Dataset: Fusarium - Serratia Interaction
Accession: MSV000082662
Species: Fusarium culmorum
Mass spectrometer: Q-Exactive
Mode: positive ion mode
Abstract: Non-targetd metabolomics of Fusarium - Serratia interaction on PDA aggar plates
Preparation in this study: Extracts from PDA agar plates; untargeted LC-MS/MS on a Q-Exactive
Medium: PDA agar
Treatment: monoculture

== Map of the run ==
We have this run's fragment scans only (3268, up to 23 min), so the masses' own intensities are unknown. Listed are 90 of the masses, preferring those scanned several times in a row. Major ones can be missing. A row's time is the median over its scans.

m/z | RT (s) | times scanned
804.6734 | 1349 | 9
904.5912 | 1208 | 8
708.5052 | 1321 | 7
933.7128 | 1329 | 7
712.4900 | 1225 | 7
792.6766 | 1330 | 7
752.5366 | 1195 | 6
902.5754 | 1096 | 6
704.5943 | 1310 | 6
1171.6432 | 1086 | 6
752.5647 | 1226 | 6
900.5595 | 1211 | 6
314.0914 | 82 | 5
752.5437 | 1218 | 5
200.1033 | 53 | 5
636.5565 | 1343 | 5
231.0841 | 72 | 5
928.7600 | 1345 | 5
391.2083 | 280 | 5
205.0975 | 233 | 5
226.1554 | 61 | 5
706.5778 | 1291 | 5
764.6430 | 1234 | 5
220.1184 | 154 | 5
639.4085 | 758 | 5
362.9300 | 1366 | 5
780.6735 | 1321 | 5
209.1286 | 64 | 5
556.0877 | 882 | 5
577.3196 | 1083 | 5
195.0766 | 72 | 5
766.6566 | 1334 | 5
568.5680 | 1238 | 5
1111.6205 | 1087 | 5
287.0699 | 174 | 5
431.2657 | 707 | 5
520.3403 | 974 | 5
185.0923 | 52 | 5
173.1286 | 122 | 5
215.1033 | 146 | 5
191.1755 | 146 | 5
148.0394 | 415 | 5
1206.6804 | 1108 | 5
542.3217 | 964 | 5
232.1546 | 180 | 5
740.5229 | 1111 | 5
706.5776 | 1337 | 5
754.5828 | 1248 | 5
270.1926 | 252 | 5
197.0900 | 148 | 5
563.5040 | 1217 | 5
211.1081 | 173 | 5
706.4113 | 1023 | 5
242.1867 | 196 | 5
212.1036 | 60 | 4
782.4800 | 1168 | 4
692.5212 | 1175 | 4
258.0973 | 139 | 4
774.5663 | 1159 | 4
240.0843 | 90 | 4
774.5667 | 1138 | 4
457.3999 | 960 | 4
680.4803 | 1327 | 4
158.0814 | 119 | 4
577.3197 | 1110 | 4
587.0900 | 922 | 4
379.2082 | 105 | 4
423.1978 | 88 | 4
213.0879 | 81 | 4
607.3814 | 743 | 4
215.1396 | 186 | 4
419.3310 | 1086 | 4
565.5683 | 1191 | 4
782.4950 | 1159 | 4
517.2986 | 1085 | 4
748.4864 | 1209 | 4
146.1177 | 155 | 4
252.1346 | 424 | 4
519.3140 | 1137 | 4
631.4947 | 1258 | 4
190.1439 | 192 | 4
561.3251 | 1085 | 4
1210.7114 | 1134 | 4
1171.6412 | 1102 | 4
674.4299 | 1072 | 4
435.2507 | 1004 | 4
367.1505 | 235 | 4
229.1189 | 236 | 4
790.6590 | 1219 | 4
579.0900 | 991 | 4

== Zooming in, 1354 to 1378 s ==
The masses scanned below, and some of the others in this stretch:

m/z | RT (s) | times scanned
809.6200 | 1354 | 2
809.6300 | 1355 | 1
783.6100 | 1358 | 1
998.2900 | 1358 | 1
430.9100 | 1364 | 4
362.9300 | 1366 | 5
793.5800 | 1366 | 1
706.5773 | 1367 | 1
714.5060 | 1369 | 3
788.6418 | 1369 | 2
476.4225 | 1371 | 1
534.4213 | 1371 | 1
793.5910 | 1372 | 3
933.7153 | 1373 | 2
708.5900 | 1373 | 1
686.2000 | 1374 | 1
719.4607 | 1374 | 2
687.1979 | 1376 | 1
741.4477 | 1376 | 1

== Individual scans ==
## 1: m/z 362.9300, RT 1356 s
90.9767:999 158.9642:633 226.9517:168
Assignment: Reads as salt cluster ion.

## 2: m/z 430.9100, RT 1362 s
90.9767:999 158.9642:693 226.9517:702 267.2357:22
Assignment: Reads as salt cluster ion.

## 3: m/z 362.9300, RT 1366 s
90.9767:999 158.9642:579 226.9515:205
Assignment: Reads as salt cluster ion.

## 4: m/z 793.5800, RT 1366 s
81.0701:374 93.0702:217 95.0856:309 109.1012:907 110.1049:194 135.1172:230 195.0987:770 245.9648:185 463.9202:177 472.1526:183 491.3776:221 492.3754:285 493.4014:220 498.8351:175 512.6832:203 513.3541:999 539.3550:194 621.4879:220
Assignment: Fragments with one fitting formula: 135.1172 C10H15+, 109.1012 C8H13+, 95.0856 C7H11+, 93.0702 C7H9+, 81.0701 C6H9+.

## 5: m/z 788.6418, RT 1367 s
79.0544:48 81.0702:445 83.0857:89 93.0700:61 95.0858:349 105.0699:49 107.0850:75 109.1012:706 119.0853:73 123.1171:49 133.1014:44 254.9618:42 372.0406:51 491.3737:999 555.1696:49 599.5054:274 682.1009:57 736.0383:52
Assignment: Likely formula C48H82O7 ([M+NH4]+, ion C48H86NO7+).
Peaks:
  79.0544 C6H7+
  81.0702 C6H9+
  83.0857 C6H11+
  93.0700 C7H9+
  95.0858 C7H11+
  105.0699 C8H9+
  107.0850 C8H11+
  109.1012 C8H13+
  119.0853 C9H11+
  123.1171 C9H15+
  133.1014 C10H13+
  491.3737 C30H51O5+
  599.5054 C39H67O4+ (C9H19NO3 lost)

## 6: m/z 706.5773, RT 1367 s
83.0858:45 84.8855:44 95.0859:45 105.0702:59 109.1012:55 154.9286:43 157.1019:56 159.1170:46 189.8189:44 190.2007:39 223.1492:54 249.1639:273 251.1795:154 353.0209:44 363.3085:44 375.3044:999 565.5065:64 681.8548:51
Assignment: Best ion formula, uncertain: C46H76NO4+. This spectrum alone may not be enough to confirm it.
Peaks:
  83.0858 C6H11+
  95.0859 C7H11+
  105.0702 C8H9+
  109.1012 C8H13+
  157.1019 C12H13+
  159.1170 C12H15+
  223.1492 C17H19+
  249.1639 C19H21+
  251.1795 C19H23+
  375.3044 C28H39+

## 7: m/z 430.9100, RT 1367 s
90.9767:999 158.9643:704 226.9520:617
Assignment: Reads as salt cluster ion.

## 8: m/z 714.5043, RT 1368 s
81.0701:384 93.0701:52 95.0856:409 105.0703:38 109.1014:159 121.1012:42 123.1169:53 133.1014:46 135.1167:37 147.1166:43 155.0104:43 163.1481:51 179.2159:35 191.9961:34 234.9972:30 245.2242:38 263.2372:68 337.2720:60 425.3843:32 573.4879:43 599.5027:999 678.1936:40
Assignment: The ion is C39H73NO8P+. Likely class: Glycerophospholipids.
Peaks:
  81.0701 C6H9+
  93.0701 C7H9+
  95.0856 C7H11+
  109.1014 C8H13+
  121.1012 C9H13+
  123.1169 C9H15+
  133.1014 C10H13+
  147.1166 C11H15+
  155.0104 C3H8O5P+
  163.1481 C12H19+
  263.2372 C18H31O+
  573.4879 C37H65O4+ (C2H8NO4P lost)

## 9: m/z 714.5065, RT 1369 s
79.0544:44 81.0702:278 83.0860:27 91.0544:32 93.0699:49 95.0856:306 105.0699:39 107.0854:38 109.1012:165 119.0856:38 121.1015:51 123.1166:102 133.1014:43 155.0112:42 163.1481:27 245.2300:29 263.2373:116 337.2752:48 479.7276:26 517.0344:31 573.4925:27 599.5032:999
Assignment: The ion is C39H73NO8P+.
Peaks:
  79.0544 C6H7+
  81.0702 C6H9+
  93.0699 C7H9+
  95.0856 C7H11+
  109.1012 C8H13+
  121.1015 C9H13+
  123.1166 C9H15+
  133.1014 C10H13+
  155.0112 C3H8O5P+
  263.2373 C18H31O+
  337.2752 C21H37O3+

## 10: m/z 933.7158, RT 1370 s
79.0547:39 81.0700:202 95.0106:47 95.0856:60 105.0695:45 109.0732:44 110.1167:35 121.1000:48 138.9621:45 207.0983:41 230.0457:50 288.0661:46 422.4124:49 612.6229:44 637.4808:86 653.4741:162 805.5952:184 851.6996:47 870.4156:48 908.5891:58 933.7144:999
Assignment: Best ion formula, uncertain: C57H98NaO8+.
Peaks:
  79.0547 C6H7+
  81.0700 C6H9+
  95.0106 C3H4NaO2+
  95.0856 C7H11+
  105.0695 C8H9+
  207.0983 C10H16NaO3+
  612.6229 C43H80O+•
  653.4741 C39H66NaO6+
  805.5952 C49H82NaO7+ (C8H16O lost)
  933.7144 precursor

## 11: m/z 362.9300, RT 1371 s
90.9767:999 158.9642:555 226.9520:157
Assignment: Reads as salt cluster ion.

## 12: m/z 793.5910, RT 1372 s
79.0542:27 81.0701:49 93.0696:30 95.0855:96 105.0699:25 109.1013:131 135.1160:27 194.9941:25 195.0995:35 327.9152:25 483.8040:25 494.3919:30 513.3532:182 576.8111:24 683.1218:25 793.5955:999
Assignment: Likely formula C48H82O7 ([M+Na]+, ion C48H82NaO7+).
Peaks:
  79.0542 C6H7+
  81.0701 C6H9+
  93.0696 C7H9+
  95.0855 C7H11+
  105.0699 C8H9+
  109.1013 C8H13+
  135.1160 C10H15+
  195.0995 C9H16NaO3+
  513.3532 C30H50NaO5+
  793.5955 precursor

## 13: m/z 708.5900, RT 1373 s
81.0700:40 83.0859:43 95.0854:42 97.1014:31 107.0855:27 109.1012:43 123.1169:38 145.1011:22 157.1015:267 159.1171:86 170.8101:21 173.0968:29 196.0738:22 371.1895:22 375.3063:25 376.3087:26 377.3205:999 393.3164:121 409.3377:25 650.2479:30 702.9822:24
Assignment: Likely formula C46H74O4 ([M+NH4]+, ion C46H78NO4+). Likely class: Steroids and steroid derivatives.
Peaks:
  81.0700 C6H9+
  83.0859 C6H11+
  95.0854 C7H11+
  109.1012 C8H13+
  157.1015 C12H13+
  159.1171 C12H15+
  377.3205 C28H41+
  393.3164 C28H41O+
Possible structures for C46H74O4 [M+NH4]+ (probability):
  24% CCCCCC=CCC=CCCCCCCCC(=O)OC1CCC2(C)C3CCC4(C)C(C(C)C=CC(C)C(C)C)CCC4C34C=CC2(C1)OO4
  4% Erinarol C, CCC=CCC=CCC=CCCCCCCCC(=O)OC1C=C2C3CCC(C(C)C=CC(C)C(C)C)C3(C)CCC2C2(C)CCC(O)CC12O
  72% other

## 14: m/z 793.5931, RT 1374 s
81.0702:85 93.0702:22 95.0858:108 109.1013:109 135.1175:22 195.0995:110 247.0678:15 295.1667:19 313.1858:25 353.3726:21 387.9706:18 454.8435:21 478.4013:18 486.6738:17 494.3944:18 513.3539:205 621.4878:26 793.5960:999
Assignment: Likely formula C48H82O7 ([M+Na]+, ion C48H82NaO7+).
Peaks:
  81.0702 C6H9+
  93.0702 C7H9+
  95.0858 C7H11+
  109.1013 C8H13+
  135.1175 C10H15+
  195.0995 C9H16NaO3+
  295.1667 C18H24NaO2+
  513.3539 C30H50NaO5+
  793.5960 precursor

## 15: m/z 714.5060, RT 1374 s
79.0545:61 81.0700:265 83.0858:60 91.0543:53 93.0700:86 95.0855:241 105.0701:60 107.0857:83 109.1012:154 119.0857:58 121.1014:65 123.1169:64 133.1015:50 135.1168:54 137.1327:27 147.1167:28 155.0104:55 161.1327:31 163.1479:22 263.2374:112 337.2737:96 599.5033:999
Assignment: The ion is C39H73NO8P+. Likely class: Glycerophospholipids.
Peaks:
  79.0545 C6H7+
  81.0700 C6H9+
  83.0858 C6H11+
  91.0543 C7H7+
  93.0700 C7H9+
  95.0855 C7H11+
  105.0701 C8H9+
  107.0857 C8H11+
  109.1012 C8H13+
  119.0857 C9H11+
  121.1014 C9H13+
  123.1169 C9H15+
  133.1015 C10H13+
  135.1168 C10H15+
  155.0104 C3H8O5P+
  263.2374 C18H31O+
  337.2737 C21H37O3+

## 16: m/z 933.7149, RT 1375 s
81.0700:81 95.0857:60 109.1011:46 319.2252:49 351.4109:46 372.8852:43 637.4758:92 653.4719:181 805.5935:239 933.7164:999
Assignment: Best ion formula, uncertain: C57H98NaO8+.
Peaks:
  81.0700 C6H9+
  95.0857 C7H11+
  109.1011 C8H13+
  319.2252 C18H32NaO3+
  805.5935 C49H82NaO7+ (C8H16O lost)
  933.7164 precursor

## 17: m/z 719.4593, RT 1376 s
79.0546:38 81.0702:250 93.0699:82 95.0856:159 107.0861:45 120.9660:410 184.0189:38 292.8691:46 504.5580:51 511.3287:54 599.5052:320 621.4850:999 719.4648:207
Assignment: Best ion formula, uncertain: C39H69NaO8P+.
Peaks:
  81.0702 C6H9+
  93.0699 C7H9+
  95.0856 C7H11+
  107.0861 C8H11+
  621.4850 C39H66NaO4+ (H3PO4 lost)
  719.4648 precursor

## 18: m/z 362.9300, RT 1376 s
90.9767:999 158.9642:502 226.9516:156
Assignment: Reads as salt cluster ion.

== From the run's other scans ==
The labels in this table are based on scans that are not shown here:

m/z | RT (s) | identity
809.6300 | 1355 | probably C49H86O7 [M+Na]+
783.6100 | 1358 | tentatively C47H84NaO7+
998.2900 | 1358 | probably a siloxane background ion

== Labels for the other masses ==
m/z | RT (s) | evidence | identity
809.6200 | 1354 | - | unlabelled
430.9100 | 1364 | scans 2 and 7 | probably a salt cluster ion
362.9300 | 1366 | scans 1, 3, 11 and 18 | probably a salt cluster ion
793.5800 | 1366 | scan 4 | unlabelled
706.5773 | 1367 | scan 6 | tentatively C46H76NO4+
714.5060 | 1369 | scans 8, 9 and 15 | C39H73NO8P+
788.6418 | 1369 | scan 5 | probably C48H82O7 [M+NH4]+
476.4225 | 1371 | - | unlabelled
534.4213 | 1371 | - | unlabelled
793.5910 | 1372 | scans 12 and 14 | probably C48H82O7 [M+Na]+
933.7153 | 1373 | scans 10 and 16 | tentatively C57H98NaO8+
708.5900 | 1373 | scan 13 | probably C46H74O4 [M+NH4]+
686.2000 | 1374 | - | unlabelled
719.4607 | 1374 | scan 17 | tentatively C39H69NaO8P+
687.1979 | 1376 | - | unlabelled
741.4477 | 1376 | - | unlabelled